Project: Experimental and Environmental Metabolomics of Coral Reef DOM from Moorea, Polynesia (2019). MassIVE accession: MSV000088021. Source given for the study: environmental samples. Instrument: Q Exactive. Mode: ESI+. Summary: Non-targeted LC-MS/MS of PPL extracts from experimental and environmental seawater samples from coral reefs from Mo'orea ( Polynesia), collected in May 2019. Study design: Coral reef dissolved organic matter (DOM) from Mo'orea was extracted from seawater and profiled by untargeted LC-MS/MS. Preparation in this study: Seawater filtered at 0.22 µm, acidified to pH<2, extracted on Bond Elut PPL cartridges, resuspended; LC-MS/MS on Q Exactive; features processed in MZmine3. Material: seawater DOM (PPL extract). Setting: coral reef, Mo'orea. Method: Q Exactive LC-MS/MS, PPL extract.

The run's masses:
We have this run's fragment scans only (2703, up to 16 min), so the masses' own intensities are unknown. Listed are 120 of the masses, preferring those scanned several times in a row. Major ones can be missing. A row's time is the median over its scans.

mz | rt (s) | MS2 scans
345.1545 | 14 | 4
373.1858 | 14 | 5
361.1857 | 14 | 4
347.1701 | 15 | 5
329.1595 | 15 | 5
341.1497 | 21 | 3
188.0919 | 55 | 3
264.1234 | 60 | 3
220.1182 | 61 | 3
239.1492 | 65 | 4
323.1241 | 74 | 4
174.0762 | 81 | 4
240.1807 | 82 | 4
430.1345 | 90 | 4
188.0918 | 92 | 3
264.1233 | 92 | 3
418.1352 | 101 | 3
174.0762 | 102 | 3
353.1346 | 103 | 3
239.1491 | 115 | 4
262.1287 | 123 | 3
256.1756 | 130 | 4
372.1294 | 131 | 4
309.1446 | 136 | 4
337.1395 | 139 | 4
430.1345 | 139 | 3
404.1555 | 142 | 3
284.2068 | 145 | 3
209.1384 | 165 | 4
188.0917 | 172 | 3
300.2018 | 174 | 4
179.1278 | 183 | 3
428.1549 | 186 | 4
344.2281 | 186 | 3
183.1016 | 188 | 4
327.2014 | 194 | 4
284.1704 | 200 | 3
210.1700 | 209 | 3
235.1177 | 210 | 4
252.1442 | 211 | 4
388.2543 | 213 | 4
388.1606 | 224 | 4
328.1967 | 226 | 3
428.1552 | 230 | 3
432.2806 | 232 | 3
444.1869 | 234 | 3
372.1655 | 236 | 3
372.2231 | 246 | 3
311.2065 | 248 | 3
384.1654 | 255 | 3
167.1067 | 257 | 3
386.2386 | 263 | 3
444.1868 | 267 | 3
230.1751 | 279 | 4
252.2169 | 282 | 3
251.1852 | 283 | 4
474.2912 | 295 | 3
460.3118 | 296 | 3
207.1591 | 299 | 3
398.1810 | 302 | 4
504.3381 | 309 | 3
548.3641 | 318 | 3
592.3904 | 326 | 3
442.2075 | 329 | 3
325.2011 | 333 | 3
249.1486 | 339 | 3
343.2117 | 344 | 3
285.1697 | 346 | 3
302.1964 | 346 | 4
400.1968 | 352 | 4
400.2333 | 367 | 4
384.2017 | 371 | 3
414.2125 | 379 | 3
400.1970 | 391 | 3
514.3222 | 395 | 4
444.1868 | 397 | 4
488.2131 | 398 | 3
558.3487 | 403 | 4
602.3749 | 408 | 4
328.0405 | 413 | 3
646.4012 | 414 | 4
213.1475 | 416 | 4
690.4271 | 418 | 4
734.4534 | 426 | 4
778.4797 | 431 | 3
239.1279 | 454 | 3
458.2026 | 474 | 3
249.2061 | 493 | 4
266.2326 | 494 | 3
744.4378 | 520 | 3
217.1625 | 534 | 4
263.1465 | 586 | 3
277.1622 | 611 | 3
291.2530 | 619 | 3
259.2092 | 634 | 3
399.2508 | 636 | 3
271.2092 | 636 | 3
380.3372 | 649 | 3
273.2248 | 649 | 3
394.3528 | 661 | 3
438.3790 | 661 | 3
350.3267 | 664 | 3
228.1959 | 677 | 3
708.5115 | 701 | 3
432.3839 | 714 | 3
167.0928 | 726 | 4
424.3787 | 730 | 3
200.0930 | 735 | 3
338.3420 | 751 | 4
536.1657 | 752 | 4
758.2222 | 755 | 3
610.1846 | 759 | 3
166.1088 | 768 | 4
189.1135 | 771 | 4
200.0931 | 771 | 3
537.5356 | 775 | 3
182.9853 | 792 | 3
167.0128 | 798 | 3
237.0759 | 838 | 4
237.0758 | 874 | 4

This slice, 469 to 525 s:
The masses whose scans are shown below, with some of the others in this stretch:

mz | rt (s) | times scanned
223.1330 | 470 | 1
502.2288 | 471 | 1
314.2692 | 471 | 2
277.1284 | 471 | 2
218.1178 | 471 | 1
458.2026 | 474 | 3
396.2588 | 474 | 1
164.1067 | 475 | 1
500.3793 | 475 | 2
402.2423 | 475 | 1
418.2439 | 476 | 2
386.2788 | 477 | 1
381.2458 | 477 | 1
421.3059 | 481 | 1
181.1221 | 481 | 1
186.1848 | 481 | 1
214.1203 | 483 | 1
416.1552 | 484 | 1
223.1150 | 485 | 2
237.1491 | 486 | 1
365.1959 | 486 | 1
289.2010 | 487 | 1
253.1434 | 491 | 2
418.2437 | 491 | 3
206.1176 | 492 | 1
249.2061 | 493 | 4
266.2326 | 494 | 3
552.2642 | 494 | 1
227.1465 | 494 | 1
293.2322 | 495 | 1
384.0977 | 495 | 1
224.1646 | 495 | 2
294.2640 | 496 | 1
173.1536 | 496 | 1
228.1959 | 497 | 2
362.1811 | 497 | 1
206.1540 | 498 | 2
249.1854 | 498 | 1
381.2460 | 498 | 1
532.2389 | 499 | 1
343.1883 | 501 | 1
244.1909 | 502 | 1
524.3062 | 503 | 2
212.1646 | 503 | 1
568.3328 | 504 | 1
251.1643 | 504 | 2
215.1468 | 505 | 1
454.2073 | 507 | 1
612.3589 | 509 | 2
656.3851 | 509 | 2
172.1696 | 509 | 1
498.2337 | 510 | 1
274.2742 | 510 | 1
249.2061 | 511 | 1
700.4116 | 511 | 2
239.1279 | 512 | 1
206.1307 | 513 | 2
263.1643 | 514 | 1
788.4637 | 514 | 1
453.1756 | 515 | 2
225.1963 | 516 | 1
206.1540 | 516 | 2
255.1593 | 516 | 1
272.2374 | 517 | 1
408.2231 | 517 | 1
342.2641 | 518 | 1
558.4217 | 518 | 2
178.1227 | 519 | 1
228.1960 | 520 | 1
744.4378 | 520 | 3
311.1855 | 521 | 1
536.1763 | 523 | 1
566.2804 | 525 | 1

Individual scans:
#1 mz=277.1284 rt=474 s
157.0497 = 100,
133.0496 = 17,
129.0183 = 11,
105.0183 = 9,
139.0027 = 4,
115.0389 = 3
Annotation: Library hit: Triethyl citrate; C12H20O7; [M+H]+; C(C)OC(=O)CC(O)(CC(=O)OCC)C(=O)OCC. (Organic acids and derivatives > Carboxylic acids and derivatives).
Annotated peaks: 105.0183: C3H5O4+; 115.0389: C5H7O3+; 129.0183: C5H5O4+; 133.0496: C5H9O4+; 157.0497: C7H9O4+

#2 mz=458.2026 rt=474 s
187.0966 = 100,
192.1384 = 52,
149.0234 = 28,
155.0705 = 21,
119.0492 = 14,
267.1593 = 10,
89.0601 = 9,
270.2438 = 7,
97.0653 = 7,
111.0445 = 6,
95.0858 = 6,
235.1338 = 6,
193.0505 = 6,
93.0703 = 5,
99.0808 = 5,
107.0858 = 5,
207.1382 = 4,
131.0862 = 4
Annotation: The ion is C21H32NO10+.
Annotated peaks: 89.0601: C4H9O2+; 93.0703: C7H9+; 95.0858: C7H11+; 97.0653: C6H9O+; 99.0808: C6H11O+; 107.0858: C8H11+; 111.0445: C6H7O2+; 119.0492: C8H7O+; 131.0862: C10H11+; 149.0234: C8H5O3+; 155.0705: C8H11O3+; 187.0966: C9H15O4+; 192.1384: C12H18NO+; 193.0505: C10H9O4+; 207.1382: C13H19O2+; 235.1338: C14H19O3+; 267.1593: C15H23O4+

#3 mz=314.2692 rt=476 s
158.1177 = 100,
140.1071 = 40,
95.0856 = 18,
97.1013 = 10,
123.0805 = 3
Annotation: The ion is C18H36NO3+.
Annotated peaks: 95.0856: C7H11+; 97.1013: C7H13+; 140.1071: C8H14NO+; 158.1177: C8H16NO2+

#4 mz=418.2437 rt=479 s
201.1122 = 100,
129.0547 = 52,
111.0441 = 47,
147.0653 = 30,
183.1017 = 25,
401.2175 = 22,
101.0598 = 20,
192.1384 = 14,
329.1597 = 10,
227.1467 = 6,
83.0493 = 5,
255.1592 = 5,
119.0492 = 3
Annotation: Formula C20H32O8, ion [M+NH4]+. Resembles (AA-BD)2 cylic (O=C1CCCCC(=O)OCCCCOC(=O)CCCCC(=O)OCCCCO1) but not peak for peak; possibly an isomer.
Annotated peaks: 83.0493: C5H7O+; 101.0598: C5H9O2+; 111.0441: C6H7O2+; 129.0547: C6H9O3+; 147.0653: C6H11O4+; 183.1017: C10H15O3+; 201.1122: C10H17O4+; 255.1592: C14H23O4+; 401.2175: C20H33O8+ (loss of NH3)

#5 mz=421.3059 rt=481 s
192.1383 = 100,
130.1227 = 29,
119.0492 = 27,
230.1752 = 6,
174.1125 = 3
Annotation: Best ion formula, uncertain: C24H41N2O4+. Another ion of the same compound would help confirm this.
Annotated peaks: 119.0492: C8H7O+; 130.1227: C7H16NO+; 192.1383: C12H18NO+; 230.1752: C12H24NO3+

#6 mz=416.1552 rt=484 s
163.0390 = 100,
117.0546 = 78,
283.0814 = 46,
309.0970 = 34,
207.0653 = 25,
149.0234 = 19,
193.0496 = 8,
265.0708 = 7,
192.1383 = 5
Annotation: C18H26NO10+; most likely C18H22O10 as [M+NH4]+. No structure assigned.
Annotated peaks: 117.0546: C5H9O3+; 149.0234: C8H5O3+; 163.0390: C9H7O3+; 192.1383: C12H18NO+; 193.0496: C10H9O4+; 207.0653: C11H11O4+; 265.0708: C13H13O6+; 283.0814: C13H15O7+; 309.0970: C15H17O7+

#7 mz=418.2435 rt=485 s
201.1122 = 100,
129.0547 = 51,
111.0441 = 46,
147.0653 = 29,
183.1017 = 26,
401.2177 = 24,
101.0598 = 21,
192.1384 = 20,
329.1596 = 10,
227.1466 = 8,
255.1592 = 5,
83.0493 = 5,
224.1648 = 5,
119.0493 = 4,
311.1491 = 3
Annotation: The ion is C20H36NO8+.
Annotated peaks: 83.0493: C5H7O+; 101.0598: C5H9O2+; 111.0441: C6H7O2+; 129.0547: C6H9O3+; 147.0653: C6H11O4+; 183.1017: C10H15O3+; 192.1384: C12H18NO+; 201.1122: C10H17O4+; 224.1648: C13H22NO2+; 255.1592: C14H23O4+; 329.1596: C16H25O7+ (loss of C4H11NO); 401.2177: C20H33O8+ (loss of NH3)

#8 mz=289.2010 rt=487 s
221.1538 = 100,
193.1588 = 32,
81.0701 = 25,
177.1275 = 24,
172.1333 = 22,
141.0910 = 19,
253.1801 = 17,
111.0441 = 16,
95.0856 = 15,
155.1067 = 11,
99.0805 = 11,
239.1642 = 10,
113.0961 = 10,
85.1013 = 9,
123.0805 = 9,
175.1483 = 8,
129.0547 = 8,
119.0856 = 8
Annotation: C15H29O5+; most likely C15H28O5 as [M+H]+. No structure assigned.
Annotated peaks: 81.0701: C6H9+; 85.1013: C6H13+; 95.0856: C7H11+; 99.0805: C6H11O+; 111.0441: C6H7O2+; 113.0961: C7H13O+; 119.0856: C9H11+; 123.0805: C8H11O+; 129.0547: C6H9O3+; 141.0910: C8H13O2+; 155.1067: C9H15O2+; 175.1483: C13H19+; 177.1275: C12H17O+; 193.1588: C13H21O+; 221.1538: C14H21O2+; 239.1642: C14H23O3+; 253.1801: C15H25O3+ (loss of 2 H2O)

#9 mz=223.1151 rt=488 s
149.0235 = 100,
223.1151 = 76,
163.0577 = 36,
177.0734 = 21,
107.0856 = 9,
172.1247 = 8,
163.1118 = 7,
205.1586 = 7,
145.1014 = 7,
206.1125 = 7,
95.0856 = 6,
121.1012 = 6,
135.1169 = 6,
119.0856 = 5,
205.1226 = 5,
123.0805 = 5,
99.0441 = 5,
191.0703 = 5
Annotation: The ion is C13H19OS+. This scan alone may not settle the call.

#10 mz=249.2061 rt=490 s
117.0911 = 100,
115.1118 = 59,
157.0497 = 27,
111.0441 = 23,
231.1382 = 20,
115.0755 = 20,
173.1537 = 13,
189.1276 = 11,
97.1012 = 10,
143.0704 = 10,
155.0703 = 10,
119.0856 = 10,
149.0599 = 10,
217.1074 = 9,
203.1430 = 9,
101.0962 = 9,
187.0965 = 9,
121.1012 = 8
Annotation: C13H29O4+; most likely C13H28O4 as [M+H]+. No structure assigned. Class: Organooxygen compounds.
Annotated peaks: 97.1012: C7H13+; 101.0962: C6H13O+; 115.0755: C6H11O2+; 115.1118: C7H15O+; 117.0911: C6H13O2+; 119.0856: C9H11+; 121.1012: C9H13+; 173.1537: C10H21O2+ (loss of C3H8O2)

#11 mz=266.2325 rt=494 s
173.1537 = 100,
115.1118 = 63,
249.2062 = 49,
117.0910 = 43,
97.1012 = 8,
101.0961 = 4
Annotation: Appears at about the same time as scan 10, and the two masses fit one molecule, C13H28O4, as [M+H]+ there and [M+NH4]+ here. Likely Tri(propylene glycol) butyl ether, CCCCOCC(C)OCC(C)OCC(C)O (C13H28O4, [M+NH4]+). Class: Organooxygen compounds.
Annotated peaks: 97.1012: C7H13+; 115.1118: C7H15O+ from *C(C)COCCCC; 117.0910: C6H13O2+ from *CC(C)OCC(C)O; 173.1537: C10H21O2+ from *C(C)COC(C)COCCCC; 249.2062: C13H29O4+ (loss of NH3)
Candidates for C13H28O4 [M+NH4]+, with the chance of each: Tri(propylene glycol) butyl ether, CCCCOCC(C)OCC(C)OCC(C)O 71%; 3-[3-(3-butoxypropoxy)propoxy]propan-1-ol, CCCCOCCCOCCCOCCCO 8%; not listed 21%

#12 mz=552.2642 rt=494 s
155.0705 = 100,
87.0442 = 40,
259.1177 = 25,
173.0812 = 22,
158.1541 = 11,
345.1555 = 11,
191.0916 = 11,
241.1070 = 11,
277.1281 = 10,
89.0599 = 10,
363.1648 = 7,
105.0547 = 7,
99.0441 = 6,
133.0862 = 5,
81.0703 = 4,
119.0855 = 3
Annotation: Likely CC(O)CC(=O)OC(C)CC(=O)OC(C)CC(=O)OC(C)CC(=O)OC(C)CC(=O)OC(C)CC(=O)O (C24H38O13, [M+NH4]+). Class: Carboxylic acids and derivatives.
Annotated peaks: 81.0703: C6H9+; 87.0442: C4H7O2+; 89.0599: C4H9O2+; 99.0441: C5H7O2+; 105.0547: C4H9O3+; 133.0862: C6H13O3+ from *C(C)OC(=O)CC(C)O; 155.0705: C8H11O3+; 158.1541: C9H20NO+; 173.0812: C8H13O4+; 191.0916: C8H15O5+; 241.1070: C12H17O5+; 259.1177: C12H19O6+; 277.1281: C12H21O7+; 345.1555: C16H25O8+; 363.1648: C16H27O9+
Candidates for C24H38O13 [M+NH4]+, with the chance of each: CC(O)CC(=O)OC(C)CC(=O)OC(C)CC(=O)OC(C)CC(=O)OC(C)CC(=O)OC(C)CC(=O)O 74%; not listed 26%

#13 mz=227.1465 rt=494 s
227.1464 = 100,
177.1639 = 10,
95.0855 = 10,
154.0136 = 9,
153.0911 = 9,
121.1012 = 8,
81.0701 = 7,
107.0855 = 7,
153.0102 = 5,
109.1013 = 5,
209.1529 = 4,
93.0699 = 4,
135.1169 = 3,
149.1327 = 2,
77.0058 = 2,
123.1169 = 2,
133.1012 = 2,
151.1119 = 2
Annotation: C13H23OS+; most likely C13H22OS as [M+H]+. No structure assigned. This scan alone may not settle the call.
Annotated peaks: 77.0058: C2H5OS+; 81.0701: C6H9+; 93.0699: C7H9+; 95.0855: C7H11+; 107.0855: C8H11+; 109.1013: C8H13+; 121.1012: C9H13+; 123.1169: C9H15+; 133.1012: C10H13+; 135.1169: C10H15+ (loss of C3H8OS); 149.1327: C11H17+ (loss of C2H6OS); 151.1119: C10H15O+ (loss of C3H8S); 177.1639: C13H21+ (loss of H2OS); 227.1464: C13H23OS+ precursor

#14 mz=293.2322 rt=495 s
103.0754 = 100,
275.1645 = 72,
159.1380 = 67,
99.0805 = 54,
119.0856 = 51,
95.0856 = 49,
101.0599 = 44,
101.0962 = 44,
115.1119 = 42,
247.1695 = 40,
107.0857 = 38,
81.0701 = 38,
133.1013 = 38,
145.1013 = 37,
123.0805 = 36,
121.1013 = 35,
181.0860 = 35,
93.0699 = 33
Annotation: C15H33O5+; most likely C15H32O5 as [M+H]+. No structure assigned. Class: Organooxygen compounds.
Annotated peaks: 81.0701: C6H9+; 93.0699: C7H9+; 95.0856: C7H11+; 99.0805: C6H11O+; 101.0599: C5H9O2+; 101.0962: C6H13O+; 103.0754: C5H11O2+; 107.0857: C8H11+; 115.1119: C7H15O+; 119.0856: C9H11+; 121.1013: C9H13+; 123.0805: C8H11O+; 133.1013: C10H13+; 145.1013: C11H13+; 159.1380: C9H19O2+

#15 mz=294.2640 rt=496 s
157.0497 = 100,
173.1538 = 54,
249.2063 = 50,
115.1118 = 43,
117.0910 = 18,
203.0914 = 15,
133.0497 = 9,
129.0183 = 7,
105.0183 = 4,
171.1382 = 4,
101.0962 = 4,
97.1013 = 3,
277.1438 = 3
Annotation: C15H36NO4+; most likely C15H32O4 as [M+NH4]+. No structure assigned.

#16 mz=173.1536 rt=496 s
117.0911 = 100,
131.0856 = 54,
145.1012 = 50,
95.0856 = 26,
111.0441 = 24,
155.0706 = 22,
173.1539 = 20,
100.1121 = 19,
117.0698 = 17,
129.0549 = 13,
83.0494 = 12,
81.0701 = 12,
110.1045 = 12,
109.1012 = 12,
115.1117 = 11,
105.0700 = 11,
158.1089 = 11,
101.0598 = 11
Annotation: C10H21O2+; most likely C10H20O2 as [M+H]+. No structure assigned.

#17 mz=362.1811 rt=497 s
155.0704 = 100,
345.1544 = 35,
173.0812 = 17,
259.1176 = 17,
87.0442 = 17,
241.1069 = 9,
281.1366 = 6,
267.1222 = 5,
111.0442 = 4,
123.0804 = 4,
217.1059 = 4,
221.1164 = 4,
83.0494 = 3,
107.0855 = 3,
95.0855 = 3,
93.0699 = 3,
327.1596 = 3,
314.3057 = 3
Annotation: [M+NH4]+ of C16H24O8; best candidate, uncertain: CC1CC(=O)OC(C)CC(=O)OC(C)CC(=O)OC(C)CC(=O)O1.
Annotated peaks: 87.0442: C4H7O2+; 155.0704: C8H11O3+; 173.0812: C8H13O4+; 241.1069: C12H17O5+; 259.1176: C12H19O6+; 267.1222: C14H19O5+; 345.1544: C16H25O8+ (loss of NH3)
Candidates for C16H24O8 [M+NH4]+, with the chance of each: CC1CC(=O)OC(C)CC(=O)OC(C)CC(=O)OC(C)CC(=O)O1 52%; not listed 48%

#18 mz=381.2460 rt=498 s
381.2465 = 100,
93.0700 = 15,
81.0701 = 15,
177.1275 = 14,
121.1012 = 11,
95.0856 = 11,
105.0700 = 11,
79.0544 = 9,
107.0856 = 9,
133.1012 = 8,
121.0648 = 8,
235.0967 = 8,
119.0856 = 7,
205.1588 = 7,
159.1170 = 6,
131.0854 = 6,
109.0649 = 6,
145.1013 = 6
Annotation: Small ions: 159.1170 C12H15+, 145.1013 C11H13+, 133.1012 C10H13+, 131.0854 C10H11+, 121.1012 C9H13+, 121.0648 C8H9O+, 119.0856 C9H11+, 109.0649 C7H9O+, 107.0856 C8H11+, 105.0700 C8H9+, 95.0856 C7H11+, 93.0700 C7H9+, 81.0701 C6H9+, 79.0544 C6H7+. Ranked ion formulas (unconfirmed): C22H37O3S+ 0.40. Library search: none.

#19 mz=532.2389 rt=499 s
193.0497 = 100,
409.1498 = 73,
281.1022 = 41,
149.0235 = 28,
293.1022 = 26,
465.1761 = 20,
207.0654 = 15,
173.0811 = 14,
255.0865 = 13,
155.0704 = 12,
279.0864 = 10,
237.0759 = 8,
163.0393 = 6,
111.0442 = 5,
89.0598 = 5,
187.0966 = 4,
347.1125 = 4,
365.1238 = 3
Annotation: Best ion formula, uncertain: C24H38NO12+.
Annotated peaks: 89.0598: C4H9O2+; 111.0442: C6H7O2+; 149.0235: C8H5O3+; 155.0704: C8H11O3+; 163.0393: C9H7O3+; 173.0811: C8H13O4+; 193.0497: C10H9O4+; 207.0654: C11H11O4+; 237.0759: C12H13O5+; 255.0865: C12H15O6+; 279.0864: C14H15O6+; 281.1022: C14H17O6+; 293.1022: C15H17O6+; 465.1761: C23H29O10+

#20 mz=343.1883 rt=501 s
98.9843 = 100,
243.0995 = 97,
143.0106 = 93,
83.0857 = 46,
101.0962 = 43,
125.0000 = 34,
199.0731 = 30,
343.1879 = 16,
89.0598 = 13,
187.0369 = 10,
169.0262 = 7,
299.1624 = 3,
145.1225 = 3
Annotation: [M+H]+ of C14H31O7P; best candidate, uncertain: bis(2-butoxyethyl) 2-hydroxyethyl phosphate, CCCCOCCOP(=O)(OCCO)OCCOCCCC. Class: Organic phosphoric acids and derivatives.
Annotated peaks: 83.0857: C6H11+; 89.0598: C4H9O2+; 98.9843: H4O4P+; 101.0962: C6H13O+; 125.0000: C2H6O4P+; 143.0106: C2H8O5P+; 169.0262: C4H10O5P+; 187.0369: C4H12O6P+; 199.0731: C6H16O5P+; 243.0995: C8H20O6P+; 343.1879: C14H32O7P+ precursor
Candidates for C14H31O7P [M+H]+, with the chance of each: bis(2-butoxyethyl) 2-hydroxyethyl phosphate, CCCCOCCOP(=O)(OCCO)OCCOCCCC 63%; CCCCOCCOCCOP(=O)(O)OCCOCCCC (in silico) 5%; not listed 32%

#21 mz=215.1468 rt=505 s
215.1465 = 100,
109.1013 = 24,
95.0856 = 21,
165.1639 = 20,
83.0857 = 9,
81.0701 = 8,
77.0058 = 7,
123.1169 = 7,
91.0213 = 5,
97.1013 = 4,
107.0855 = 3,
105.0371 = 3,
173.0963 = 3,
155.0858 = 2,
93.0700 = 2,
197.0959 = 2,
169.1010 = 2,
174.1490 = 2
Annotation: C12H23OS+; most likely C12H22OS as [M+H]+. No structure assigned.
Annotated peaks: 77.0058: C2H5OS+; 81.0701: C6H9+; 83.0857: C6H11+; 91.0213: C3H7OS+; 93.0700: C7H9+; 95.0856: C7H11+; 97.1013: C7H13+; 105.0371: C4H9OS+; 107.0855: C8H11+; 109.1013: C8H13+; 123.1169: C9H15+ (loss of C3H8OS); 165.1639: C12H21+ (loss of H2OS); 215.1465: C12H23OS+ precursor

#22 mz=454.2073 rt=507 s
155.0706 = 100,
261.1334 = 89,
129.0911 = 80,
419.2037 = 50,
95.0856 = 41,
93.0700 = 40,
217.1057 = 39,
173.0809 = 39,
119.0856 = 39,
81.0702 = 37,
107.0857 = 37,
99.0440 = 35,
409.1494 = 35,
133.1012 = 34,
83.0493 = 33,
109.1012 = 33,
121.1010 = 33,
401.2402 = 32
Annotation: C22H32NO9+; most likely C22H28O9 as [M+NH4]+. No structure assigned. This scan alone may not settle the call.
Annotated peaks: 81.0702: C6H9+; 83.0493: C5H7O+; 93.0700: C7H9+; 95.0856: C7H11+; 99.0440: C5H7O2+; 107.0857: C8H11+; 109.1012: C8H13+; 119.0856: C9H11+; 121.1010: C9H13+; 129.0911: C7H13O2+; 133.1012: C10H13+; 155.0706: C8H11O3+; 173.0809: C8H13O4+; 261.1334: C12H21O6+; 409.1494: C20H25O9+ (loss of C2H7N)

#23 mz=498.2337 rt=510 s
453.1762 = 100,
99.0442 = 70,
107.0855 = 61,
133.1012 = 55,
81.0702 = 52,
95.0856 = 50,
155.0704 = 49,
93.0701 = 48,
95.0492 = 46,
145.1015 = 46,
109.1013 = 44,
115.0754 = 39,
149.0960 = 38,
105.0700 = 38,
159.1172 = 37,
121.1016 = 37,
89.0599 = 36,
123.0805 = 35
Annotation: Best ion formula, uncertain: C24H36NO10+.
Annotated peaks: 81.0702: C6H9+; 89.0599: C4H9O2+; 93.0701: C7H9+; 95.0492: C6H7O+; 95.0856: C7H11+; 99.0442: C5H7O2+; 105.0700: C8H9+; 107.0855: C8H11+; 109.1013: C8H13+; 115.0754: C6H11O2+; 121.1016: C9H13+; 123.0805: C8H11O+; 133.1012: C10H13+; 145.1015: C11H13+; 149.0960: C10H13O+; 155.0704: C8H11O3+; 159.1172: C12H15+; 453.1762: C22H29O10+ (loss of C2H7N)

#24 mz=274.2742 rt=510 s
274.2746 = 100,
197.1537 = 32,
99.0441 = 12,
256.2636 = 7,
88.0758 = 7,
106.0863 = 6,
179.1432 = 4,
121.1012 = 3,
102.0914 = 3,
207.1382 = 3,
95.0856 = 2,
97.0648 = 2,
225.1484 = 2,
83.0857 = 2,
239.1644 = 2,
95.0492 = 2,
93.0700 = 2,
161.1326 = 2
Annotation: The ion is C16H36NO2+.

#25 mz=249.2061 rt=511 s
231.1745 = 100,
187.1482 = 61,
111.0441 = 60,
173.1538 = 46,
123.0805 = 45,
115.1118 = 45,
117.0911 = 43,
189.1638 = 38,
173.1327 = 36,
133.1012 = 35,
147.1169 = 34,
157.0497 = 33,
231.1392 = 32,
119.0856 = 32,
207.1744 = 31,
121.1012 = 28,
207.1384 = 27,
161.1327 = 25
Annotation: Best ion formula, uncertain: C13H29O4+.

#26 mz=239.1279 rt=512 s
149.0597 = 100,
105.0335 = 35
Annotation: C13H19O4+; most likely C13H18O4 as [M+H]+. No structure assigned.
Annotated peaks: 105.0335: C7H5O+; 149.0597: C9H9O2+ (loss of C4H10O2)
Candidates for C13H18O4 [M+H]+, with the chance of each: 2-(2-ethoxyethoxy)ethyl benzoate, CCOCCOCCOC(=O)c1ccccc1 12%; CCC(O)COCCOC(=O)c1ccccc1 (in silico) 7%; O=C(OCCOCCCCO)c1ccccc1 (in silico) 6%; CC(O)CCOCCOC(=O)c1ccccc1 (in silico) 4%; not listed 71%

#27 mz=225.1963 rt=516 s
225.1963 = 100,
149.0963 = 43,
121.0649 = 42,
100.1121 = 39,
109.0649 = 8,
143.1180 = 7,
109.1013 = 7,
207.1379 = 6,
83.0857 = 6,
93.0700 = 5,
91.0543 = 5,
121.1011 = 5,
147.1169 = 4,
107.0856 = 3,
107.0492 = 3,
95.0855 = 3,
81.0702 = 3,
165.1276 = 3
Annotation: The ion is C13H25N2O+.
Annotated peaks: 81.0702: C6H9+; 83.0857: C6H11+; 91.0543: C7H7+; 93.0700: C7H9+; 95.0855: C7H11+; 100.1121: C6H14N+; 107.0492: C7H7O+; 107.0856: C8H11+; 109.0649: C7H9O+; 109.1013: C8H13+; 121.0649: C8H9O+; 121.1011: C9H13+; 143.1180: C7H15N2O+ (loss of C6H10); 147.1169: C11H15+; 165.1276: C11H17O+ (loss of C2H8N2); 225.1963: C13H25N2O+ precursor

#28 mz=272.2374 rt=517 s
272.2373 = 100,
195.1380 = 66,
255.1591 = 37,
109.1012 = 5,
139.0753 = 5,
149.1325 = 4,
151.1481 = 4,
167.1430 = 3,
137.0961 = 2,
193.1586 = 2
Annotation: Small ions: 151.1481 C11H19+, 149.1325 C11H17+, 109.1012 C8H13+. No formula scored well. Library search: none.

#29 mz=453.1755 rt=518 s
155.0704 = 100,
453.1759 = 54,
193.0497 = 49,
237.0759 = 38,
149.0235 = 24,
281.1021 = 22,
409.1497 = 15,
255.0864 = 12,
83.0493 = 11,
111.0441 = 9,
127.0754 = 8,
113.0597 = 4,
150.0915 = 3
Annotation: Best ion formula, uncertain: C22H29O10+. Class: Carboxylic acids and derivatives.
Annotated peaks: 83.0493: C5H7O+; 111.0441: C6H7O2+; 127.0754: C7H11O2+; 149.0235: C8H5O3+; 155.0704: C8H11O3+; 193.0497: C10H9O4+; 237.0759: C12H13O5+; 255.0864: C12H15O6+; 281.1021: C14H17O6+; 409.1497: C20H25O9+ (loss of C2H4O); 453.1759: C22H29O10+ precursor

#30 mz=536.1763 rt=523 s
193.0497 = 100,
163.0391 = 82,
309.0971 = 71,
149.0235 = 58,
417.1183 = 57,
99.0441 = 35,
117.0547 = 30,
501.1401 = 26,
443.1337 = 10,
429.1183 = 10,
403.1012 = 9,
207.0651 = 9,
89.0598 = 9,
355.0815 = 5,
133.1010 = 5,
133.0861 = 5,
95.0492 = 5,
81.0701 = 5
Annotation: C25H30NO12+; most likely C25H26O12 as [M+NH4]+. No structure assigned. Class: Carboxylic acids and derivatives.
Annotated peaks: 81.0701: C6H9+; 89.0598: C4H9O2+; 95.0492: C6H7O+; 99.0441: C5H7O2+; 117.0547: C5H9O3+; 133.0861: C6H13O3+; 133.1010: C10H13+; 149.0235: C8H5O3+; 163.0391: C9H7O3+; 193.0497: C10H9O4+; 207.0651: C11H11O4+; 309.0971: C15H17O7+; 355.0815: C19H15O7+; 417.1183: C21H21O9+; 429.1183: C22H21O9+; 443.1337: C23H23O9+ (loss of C2H7NO3); 501.1401: C25H25O11+ (loss of H2O + NH3)

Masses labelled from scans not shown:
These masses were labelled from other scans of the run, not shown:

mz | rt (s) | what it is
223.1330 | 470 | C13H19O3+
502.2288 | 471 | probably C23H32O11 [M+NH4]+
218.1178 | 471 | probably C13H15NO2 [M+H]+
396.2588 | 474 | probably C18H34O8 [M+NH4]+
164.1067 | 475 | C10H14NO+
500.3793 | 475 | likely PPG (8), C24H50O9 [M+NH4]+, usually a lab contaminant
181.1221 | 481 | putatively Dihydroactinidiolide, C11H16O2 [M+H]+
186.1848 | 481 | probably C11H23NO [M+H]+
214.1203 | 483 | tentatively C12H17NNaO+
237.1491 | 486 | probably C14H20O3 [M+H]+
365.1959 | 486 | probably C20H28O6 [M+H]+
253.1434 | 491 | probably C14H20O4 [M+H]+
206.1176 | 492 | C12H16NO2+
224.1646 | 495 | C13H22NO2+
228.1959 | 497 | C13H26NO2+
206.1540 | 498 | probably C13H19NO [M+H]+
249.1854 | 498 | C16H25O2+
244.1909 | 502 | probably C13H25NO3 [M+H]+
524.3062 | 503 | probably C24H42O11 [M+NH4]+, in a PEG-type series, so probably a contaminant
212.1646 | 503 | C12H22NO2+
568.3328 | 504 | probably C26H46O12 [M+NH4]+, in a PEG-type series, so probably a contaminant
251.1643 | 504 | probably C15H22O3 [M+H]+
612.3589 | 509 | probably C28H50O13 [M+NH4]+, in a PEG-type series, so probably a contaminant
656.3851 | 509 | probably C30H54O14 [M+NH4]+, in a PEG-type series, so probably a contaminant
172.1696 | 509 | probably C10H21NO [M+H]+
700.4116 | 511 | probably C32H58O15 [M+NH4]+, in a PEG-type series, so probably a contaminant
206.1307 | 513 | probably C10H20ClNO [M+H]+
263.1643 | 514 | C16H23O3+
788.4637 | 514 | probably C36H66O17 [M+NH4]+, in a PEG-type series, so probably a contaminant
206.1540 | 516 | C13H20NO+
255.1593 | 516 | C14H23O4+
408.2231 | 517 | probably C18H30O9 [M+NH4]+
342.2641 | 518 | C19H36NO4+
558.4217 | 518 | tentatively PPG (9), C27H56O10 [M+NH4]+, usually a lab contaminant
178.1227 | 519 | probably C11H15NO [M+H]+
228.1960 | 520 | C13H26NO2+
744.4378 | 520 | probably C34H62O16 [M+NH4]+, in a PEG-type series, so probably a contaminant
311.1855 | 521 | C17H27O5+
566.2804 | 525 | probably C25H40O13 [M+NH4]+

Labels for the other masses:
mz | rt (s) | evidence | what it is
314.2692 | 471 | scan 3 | C18H36NO3+
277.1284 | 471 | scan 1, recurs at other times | putatively Triethyl citrate, C12H20O7 [M+H]+, usually a lab contaminant (perhaps background, or a peak's tail)
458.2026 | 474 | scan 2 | C21H32NO10+
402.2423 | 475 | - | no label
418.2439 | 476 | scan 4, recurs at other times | tentatively (AA-BD)2 cylic or an isomer, C20H32O8 [M+NH4]+, usually a lab contaminant (perhaps background, or a peak's tail)
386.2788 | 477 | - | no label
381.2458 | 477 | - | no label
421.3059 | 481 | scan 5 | tentatively C24H41N2O4+
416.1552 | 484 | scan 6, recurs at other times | probably C18H22O10 [M+NH4]+ (perhaps background, or a peak's tail)
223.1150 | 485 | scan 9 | probably C13H19OS+
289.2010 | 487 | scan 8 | probably C15H28O5 [M+H]+
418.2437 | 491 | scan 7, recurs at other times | C20H36NO8+ (perhaps background, or a peak's tail)
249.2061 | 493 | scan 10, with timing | probably [M+H]+ of the molecule that gives 266.2326 (likely Tri(propylene glycol) butyl ether), usually a lab contaminant
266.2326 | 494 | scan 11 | likely Tri(propylene glycol) butyl ether, C13H28O4 [M+NH4]+, usually a lab contaminant
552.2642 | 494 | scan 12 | likely CC(O)CC(=O)OC(C)CC(=O)OC(C)CC(=O)OC(C)CC(=O)OC(C)CC(=O)OC(C)CC(=O)O, C24H38O13 [M+NH4]+, usually a lab contaminant
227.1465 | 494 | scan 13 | probably C13H22OS [M+H]+
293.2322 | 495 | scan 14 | probably C15H32O5 [M+H]+
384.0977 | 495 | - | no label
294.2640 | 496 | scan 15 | probably C15H32O4 [M+NH4]+
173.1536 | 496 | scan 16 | probably C10H20O2 [M+H]+
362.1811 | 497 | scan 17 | tentatively CC1CC(=O)OC(C)CC(=O)OC(C)CC(=O)OC(C)CC(=O)O1, C16H24O8 [M+NH4]+
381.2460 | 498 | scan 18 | no label
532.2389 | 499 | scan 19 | tentatively C24H38NO12+
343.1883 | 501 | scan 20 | tentatively bis(2-butoxyethyl) 2-hydroxyethyl phosphate, C14H31O7P [M+H]+, usually a lab contaminant
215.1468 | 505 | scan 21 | probably C12H22OS [M+H]+
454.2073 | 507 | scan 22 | probably C22H28O9 [M+NH4]+
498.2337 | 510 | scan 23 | tentatively C24H36NO10+
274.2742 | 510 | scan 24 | probably C16H36NO2+
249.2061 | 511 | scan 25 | tentatively C13H29O4+
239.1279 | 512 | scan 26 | probably C13H18O4 [M+H]+
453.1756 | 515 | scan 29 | tentatively C22H29O10+
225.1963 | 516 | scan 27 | C13H25N2O+
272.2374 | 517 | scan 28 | no label
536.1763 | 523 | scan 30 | probably C25H26O12 [M+NH4]+

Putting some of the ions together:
- At 494 s, 2 masses probably come from one molecule, likely Tri(propylene glycol) butyl ether (C13H28O4), usually a lab contaminant: 266.2326 [M+NH4]+ and 249.2061 [M+H]+.